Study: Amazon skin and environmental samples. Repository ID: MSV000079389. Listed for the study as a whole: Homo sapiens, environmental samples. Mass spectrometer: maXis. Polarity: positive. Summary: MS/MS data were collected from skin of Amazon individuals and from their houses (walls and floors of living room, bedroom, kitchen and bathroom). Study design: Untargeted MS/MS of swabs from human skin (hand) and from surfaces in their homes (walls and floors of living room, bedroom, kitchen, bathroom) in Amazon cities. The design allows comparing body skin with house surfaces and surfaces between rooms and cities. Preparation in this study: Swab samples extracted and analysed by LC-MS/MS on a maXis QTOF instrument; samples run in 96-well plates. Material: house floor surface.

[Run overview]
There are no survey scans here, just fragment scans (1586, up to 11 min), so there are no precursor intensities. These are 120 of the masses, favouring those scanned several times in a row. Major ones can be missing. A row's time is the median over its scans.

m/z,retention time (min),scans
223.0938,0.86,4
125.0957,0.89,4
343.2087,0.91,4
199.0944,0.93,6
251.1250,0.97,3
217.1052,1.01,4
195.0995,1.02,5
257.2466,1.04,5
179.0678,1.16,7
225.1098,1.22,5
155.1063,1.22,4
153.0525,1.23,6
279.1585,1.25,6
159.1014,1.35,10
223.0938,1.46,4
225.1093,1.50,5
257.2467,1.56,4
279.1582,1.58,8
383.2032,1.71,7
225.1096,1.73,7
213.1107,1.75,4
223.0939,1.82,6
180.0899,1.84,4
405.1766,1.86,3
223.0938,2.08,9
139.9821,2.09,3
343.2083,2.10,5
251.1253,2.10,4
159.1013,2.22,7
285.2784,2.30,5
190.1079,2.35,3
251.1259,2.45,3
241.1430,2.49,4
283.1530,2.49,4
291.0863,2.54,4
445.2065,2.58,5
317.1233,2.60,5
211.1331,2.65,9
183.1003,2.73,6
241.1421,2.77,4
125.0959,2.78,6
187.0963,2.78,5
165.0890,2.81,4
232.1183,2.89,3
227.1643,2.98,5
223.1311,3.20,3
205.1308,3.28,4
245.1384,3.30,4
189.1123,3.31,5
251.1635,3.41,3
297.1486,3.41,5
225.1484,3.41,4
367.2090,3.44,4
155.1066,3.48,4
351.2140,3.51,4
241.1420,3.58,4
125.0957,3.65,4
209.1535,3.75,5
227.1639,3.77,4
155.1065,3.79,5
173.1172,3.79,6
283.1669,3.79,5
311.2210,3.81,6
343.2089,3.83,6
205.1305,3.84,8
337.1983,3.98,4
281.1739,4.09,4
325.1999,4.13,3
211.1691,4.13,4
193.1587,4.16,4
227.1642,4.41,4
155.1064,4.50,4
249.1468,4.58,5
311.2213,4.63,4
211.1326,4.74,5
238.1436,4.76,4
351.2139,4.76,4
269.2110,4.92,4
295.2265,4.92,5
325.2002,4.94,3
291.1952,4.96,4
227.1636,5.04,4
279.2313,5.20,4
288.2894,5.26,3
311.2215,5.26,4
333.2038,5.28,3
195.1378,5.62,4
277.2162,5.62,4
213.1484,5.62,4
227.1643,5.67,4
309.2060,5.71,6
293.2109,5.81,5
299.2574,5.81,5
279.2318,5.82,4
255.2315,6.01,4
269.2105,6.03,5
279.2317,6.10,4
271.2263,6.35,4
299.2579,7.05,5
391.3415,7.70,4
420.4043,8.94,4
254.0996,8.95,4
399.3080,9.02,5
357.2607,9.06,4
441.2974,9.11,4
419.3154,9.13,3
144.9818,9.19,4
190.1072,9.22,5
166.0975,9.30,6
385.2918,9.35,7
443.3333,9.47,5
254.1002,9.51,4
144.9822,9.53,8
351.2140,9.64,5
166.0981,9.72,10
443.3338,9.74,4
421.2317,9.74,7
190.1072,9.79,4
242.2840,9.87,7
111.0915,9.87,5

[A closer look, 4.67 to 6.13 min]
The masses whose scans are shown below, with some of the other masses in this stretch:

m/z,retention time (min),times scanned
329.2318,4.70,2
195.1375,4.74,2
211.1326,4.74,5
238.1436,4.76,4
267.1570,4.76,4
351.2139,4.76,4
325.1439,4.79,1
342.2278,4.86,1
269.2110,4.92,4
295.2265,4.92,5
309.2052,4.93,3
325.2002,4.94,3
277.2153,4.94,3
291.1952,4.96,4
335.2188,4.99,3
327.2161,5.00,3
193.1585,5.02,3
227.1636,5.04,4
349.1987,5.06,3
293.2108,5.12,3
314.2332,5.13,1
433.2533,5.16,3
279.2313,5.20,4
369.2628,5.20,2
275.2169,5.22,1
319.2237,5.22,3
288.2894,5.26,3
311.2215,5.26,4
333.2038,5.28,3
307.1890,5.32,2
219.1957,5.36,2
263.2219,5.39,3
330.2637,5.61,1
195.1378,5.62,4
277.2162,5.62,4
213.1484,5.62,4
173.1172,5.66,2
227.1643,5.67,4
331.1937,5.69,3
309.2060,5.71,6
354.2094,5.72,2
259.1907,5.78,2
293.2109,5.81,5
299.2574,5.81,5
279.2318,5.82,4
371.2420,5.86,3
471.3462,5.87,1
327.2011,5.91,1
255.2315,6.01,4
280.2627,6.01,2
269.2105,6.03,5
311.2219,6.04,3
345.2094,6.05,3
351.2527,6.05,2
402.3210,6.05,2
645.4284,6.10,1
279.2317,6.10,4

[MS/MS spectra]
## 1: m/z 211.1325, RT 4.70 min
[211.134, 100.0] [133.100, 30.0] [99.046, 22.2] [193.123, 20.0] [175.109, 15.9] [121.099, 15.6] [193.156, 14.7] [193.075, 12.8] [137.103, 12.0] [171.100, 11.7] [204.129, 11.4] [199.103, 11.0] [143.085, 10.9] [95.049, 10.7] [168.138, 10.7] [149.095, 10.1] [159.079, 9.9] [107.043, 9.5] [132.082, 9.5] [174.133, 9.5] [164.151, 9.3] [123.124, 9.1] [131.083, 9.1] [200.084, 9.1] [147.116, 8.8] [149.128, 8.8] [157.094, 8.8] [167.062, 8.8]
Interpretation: Best ion formula, uncertain: C12H19O3+.

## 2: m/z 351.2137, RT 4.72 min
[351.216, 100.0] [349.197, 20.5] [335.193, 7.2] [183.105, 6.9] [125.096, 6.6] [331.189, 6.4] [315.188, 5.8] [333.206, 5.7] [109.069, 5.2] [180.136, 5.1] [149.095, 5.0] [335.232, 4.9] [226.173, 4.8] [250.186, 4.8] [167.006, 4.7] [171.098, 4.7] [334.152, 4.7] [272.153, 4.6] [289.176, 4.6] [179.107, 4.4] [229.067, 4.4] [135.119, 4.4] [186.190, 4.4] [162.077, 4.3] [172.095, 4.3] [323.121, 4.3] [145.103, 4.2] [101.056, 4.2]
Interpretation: Best ion formula, uncertain: C18H32NaO5+. Another ion of the same compound would help confirm this.

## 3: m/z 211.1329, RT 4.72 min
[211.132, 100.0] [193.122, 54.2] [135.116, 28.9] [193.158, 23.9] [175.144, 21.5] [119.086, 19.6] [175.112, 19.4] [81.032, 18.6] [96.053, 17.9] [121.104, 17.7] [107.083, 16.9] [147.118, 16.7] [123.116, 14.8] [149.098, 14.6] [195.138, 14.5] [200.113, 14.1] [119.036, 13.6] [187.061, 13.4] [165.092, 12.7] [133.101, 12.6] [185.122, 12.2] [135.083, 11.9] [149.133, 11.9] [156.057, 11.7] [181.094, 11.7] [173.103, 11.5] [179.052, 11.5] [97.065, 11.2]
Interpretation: The ion is C12H19O3+.

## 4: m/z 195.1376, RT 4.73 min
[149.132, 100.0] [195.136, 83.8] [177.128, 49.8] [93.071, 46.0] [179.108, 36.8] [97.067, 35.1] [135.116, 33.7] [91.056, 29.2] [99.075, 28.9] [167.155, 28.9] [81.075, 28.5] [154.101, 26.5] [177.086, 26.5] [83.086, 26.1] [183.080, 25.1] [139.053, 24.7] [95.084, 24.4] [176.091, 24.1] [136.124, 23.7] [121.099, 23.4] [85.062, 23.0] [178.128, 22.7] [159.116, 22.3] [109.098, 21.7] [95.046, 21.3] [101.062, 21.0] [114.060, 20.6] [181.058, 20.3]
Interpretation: Precursor loses 2 H2O to 159.116, CH2O2 to 149.132, C2H4O2 to 135.116. Fragments with one fitting formula: 149.132 C11H17+, 93.071 C7H9+, 83.086 C6H11+.

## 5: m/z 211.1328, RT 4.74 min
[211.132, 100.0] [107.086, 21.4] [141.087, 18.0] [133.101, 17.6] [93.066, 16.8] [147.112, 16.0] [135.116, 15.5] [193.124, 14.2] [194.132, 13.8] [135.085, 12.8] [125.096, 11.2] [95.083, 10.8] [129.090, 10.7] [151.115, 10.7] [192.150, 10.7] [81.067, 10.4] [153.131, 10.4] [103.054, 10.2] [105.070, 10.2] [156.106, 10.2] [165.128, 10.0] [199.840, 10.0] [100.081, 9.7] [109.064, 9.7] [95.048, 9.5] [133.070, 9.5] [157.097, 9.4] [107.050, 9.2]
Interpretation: The ion is C12H19O3+.

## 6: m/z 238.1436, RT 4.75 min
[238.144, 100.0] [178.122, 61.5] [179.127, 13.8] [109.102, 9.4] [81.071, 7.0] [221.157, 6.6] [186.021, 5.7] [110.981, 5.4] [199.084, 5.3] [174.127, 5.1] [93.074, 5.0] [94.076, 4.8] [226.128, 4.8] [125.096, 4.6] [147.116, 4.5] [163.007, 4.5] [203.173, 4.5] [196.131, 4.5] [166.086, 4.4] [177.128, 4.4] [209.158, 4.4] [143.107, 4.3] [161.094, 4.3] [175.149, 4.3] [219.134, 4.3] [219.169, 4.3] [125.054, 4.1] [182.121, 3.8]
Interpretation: Best ion formula, uncertain: C13H20NO3+. Confidence 0.68.
Peak formulas, by exact mass:
  109.102 = C8H13+ loss of C5H7NO3
  125.096 = C8H13O+ loss of C5H7NO2
  143.107 = C8H15O2+ loss of C5H5NO
  147.116 = C11H15+ loss of C2H5NO3
  166.086 = C9H12NO2+ loss of C4H8O
  174.127 = C12H16N+ loss of CH2O2 + H2O
  177.128 = C12H17O+ loss of CH3NO2
  178.122 = C11H16NO+ loss of C2H4O2
  238.144 = C13H20NO3+ precursor

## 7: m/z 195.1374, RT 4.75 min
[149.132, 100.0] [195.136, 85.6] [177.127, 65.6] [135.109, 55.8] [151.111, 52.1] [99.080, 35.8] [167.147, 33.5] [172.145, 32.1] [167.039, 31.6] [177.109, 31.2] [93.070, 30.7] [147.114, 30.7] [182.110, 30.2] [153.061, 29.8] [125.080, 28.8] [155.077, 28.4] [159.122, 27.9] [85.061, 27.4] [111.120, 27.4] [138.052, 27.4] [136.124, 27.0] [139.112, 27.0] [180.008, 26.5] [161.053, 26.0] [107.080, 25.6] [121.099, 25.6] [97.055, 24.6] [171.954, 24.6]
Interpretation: Precursor loses H2O to 177.127, CH2O2 to 149.132. Fragments with one fitting formula: 149.132 C11H17+, 93.070 C7H9+.

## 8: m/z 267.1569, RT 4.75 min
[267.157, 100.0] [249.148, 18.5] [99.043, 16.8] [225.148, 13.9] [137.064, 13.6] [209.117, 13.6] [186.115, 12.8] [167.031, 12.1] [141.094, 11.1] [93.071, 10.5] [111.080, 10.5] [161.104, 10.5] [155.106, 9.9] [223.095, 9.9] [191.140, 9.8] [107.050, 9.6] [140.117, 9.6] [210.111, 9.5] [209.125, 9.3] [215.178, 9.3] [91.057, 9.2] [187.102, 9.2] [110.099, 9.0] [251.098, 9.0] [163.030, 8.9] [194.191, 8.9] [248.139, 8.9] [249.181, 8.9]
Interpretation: Best ion formula, uncertain: C13H24NaO4+. A better scan would help confirm this.

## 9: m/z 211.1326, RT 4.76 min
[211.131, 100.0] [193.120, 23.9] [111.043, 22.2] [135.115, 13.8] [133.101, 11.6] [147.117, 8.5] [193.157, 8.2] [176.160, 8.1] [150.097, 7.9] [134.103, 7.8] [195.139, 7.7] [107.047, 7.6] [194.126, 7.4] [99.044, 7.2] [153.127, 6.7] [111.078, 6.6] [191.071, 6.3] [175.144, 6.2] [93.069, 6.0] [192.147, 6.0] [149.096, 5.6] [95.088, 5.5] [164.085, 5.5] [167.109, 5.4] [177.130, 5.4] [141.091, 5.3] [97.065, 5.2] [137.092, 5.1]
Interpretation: The ion is C12H19O3+.

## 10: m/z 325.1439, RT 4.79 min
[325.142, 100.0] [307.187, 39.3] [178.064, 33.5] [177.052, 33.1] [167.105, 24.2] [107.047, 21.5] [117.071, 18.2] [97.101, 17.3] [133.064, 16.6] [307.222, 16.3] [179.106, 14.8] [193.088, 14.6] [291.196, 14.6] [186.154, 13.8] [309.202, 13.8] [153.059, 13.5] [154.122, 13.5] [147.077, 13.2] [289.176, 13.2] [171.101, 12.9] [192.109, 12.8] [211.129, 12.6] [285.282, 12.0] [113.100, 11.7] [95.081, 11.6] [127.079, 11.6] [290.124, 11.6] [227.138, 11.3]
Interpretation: Best ion formula, uncertain: C20H21O4+. Much of the strong signal is not assigned to this ion.

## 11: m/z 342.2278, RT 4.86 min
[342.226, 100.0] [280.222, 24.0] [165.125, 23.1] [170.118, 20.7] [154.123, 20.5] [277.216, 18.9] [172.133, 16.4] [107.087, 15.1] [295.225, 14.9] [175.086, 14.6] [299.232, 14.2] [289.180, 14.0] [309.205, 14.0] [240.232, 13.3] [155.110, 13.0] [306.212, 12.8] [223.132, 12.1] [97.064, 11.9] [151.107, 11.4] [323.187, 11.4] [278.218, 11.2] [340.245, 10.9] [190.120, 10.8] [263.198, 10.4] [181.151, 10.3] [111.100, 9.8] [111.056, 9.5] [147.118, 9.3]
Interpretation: Best ion formula, uncertain: C18H32NO5+.

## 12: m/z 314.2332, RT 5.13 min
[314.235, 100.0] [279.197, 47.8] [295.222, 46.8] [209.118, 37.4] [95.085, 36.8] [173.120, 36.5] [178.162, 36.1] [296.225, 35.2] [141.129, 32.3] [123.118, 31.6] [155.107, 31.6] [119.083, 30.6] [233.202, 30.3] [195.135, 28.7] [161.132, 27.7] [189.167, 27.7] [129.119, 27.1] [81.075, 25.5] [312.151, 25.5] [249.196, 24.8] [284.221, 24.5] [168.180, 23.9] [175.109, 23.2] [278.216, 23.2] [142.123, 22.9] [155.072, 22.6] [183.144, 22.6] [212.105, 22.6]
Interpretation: Best ion formula, uncertain: C17H32NO4+.

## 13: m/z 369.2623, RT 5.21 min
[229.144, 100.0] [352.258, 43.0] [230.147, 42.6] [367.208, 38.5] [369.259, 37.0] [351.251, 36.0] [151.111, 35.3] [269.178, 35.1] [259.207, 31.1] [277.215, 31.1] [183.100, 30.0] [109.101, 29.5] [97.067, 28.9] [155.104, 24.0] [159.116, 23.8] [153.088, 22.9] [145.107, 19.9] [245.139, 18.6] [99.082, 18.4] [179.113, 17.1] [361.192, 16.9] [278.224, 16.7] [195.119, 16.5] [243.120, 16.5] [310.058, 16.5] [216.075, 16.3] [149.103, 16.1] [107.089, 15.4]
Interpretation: The ion is C21H37O5+. A better scan would help confirm this.

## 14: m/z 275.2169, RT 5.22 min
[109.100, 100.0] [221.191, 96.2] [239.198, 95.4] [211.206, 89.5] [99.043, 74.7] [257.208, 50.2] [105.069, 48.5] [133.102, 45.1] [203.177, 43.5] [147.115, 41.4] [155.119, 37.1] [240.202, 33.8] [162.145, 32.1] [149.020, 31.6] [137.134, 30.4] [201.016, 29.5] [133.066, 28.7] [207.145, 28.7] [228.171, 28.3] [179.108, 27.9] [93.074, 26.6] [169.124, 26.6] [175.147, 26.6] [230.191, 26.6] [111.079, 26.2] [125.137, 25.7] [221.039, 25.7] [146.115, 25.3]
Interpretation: Unassigned.

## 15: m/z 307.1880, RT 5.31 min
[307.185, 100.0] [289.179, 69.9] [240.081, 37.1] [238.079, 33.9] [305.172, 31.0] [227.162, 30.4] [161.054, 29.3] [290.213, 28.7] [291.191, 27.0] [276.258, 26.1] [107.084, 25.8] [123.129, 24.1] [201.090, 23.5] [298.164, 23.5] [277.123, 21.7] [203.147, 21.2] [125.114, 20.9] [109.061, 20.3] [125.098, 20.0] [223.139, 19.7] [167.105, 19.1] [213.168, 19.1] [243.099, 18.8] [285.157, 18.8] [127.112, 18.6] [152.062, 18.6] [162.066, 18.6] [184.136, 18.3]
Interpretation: Fragments with one fitting formula: 127.112 C8H15O+.

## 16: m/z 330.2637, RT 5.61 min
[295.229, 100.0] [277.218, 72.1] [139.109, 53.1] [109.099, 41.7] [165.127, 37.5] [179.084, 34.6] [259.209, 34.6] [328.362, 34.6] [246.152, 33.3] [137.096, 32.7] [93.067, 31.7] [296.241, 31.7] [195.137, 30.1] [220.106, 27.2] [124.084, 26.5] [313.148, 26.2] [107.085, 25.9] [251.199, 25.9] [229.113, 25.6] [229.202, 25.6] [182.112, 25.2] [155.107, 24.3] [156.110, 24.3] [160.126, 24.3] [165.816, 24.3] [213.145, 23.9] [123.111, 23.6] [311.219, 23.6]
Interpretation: Best ion formula, uncertain: C18H36NO4+. Much of the strong signal is not assigned to this ion.

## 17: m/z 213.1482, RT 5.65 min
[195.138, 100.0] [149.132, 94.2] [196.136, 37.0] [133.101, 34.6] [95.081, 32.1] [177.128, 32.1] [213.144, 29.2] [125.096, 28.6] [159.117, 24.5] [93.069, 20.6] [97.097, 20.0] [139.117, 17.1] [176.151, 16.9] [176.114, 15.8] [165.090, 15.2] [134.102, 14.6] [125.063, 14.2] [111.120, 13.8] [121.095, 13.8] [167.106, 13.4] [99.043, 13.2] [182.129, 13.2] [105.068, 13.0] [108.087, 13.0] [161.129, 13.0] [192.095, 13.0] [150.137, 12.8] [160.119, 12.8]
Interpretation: The ion is C12H21O3+.

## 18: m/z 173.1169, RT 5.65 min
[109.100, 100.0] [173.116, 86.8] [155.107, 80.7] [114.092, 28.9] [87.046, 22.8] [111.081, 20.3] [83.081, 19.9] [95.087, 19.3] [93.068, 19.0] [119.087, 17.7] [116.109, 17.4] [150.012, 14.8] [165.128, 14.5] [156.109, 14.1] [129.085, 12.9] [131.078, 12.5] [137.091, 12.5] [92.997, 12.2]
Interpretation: C9H17O3+; most likely C9H16O3 as [M+H]+. No structure assigned.

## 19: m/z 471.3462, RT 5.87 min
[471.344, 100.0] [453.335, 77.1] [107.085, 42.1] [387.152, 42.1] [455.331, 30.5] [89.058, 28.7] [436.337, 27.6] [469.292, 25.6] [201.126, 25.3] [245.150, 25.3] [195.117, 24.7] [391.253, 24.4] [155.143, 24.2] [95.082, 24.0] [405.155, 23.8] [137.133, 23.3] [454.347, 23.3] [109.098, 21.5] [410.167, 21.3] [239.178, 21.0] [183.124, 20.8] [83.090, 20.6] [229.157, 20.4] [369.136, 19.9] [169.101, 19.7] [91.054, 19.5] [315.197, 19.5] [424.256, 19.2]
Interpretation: Best ion formula, uncertain: C30H47O4+.

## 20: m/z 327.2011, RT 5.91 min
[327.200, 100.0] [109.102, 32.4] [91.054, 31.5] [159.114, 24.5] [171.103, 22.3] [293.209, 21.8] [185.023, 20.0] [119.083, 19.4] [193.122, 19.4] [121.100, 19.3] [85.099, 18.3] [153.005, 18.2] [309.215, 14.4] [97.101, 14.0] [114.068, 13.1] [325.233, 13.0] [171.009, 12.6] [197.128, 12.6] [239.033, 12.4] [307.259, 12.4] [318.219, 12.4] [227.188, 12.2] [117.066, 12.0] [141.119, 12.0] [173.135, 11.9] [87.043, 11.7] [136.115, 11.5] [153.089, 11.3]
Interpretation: Best ion formula, uncertain: C18H31O3S+. A better scan would help confirm this.

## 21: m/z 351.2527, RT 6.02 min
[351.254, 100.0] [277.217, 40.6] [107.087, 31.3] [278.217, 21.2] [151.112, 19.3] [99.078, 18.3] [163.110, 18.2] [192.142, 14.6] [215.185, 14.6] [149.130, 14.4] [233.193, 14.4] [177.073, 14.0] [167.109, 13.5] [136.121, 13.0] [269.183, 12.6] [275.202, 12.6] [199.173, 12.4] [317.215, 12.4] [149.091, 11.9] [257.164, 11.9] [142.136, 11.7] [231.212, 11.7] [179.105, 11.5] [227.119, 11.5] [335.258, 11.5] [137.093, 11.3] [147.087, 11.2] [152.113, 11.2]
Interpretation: Best ion formula, uncertain: C21H35O4+. Much of the strong signal is not assigned to this ion.

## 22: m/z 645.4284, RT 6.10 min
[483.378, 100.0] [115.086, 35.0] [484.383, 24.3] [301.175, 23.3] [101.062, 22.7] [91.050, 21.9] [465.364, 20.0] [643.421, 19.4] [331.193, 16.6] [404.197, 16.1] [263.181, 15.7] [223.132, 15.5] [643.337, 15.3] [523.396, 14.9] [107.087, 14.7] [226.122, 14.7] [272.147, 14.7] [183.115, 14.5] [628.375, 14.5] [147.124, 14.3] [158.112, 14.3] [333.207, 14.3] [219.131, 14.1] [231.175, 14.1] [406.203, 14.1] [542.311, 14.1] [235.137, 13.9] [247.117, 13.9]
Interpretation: Precursor loses C6H10O5 to 483.378, C6H12O6 to 465.364. Fragments with one fitting formula: 147.124 C5H15N4O+, 115.086 C5H11N2O+.

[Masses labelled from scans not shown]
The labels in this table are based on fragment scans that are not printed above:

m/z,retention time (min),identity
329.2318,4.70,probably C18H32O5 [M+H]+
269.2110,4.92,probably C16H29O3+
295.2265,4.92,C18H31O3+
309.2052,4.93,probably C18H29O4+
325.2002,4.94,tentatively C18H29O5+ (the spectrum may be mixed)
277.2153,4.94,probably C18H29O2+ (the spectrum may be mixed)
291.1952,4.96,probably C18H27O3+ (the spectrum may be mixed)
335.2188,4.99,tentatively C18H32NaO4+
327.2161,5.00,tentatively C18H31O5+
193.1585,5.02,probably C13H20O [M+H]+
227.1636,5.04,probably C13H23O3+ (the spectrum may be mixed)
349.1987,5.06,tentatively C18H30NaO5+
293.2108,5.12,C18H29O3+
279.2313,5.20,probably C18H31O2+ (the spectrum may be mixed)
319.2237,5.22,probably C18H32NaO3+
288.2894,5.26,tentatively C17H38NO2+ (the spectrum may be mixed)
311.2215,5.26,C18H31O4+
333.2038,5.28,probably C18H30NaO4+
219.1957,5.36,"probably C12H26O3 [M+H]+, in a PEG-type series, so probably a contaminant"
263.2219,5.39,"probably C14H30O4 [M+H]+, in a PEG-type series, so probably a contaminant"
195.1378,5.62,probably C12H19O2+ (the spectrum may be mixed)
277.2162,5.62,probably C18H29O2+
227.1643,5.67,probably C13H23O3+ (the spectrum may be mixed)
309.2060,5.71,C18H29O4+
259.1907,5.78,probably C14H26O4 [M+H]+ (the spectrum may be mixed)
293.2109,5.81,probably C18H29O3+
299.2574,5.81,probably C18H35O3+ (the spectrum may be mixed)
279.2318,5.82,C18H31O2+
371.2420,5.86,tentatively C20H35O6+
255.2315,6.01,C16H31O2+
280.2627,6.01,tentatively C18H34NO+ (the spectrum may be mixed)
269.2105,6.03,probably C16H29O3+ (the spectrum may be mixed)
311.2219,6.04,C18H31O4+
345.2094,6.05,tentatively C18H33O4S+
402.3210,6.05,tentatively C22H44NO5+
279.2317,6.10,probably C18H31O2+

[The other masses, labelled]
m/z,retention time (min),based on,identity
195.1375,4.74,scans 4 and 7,unknown
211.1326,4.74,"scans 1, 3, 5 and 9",tentatively C12H19O3+
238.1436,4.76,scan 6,tentatively C13H20NO3+
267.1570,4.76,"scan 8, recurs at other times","tentatively C13H24NaO4+ (perhaps background, or a peak's tail)"
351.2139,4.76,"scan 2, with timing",probably [M+Na]+ of the molecule that gives 329.2318 (C18H32O5)
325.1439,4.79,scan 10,tentatively C20H21O4+ (the spectrum may be mixed)
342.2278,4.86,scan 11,tentatively C18H32NO5+
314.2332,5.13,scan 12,tentatively C17H32NO4+
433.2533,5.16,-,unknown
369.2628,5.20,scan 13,probably C21H37O5+
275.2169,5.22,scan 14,unknown
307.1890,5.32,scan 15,unknown
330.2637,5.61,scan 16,tentatively C18H36NO4+ (the spectrum may be mixed)
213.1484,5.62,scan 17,probably C12H21O3+
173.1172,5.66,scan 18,probably C9H16O3 [M+H]+
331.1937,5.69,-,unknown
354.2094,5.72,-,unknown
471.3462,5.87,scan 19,tentatively C30H47O4+
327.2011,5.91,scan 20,tentatively C18H31O3S+
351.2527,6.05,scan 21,tentatively C21H35O4+ (the spectrum may be mixed)
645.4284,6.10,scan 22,unknown

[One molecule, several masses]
- At 4.70 min, 2 masses probably come from one molecule, C18H32O5: 329.2318 [M+H]+ and 351.2139 [M+Na]+.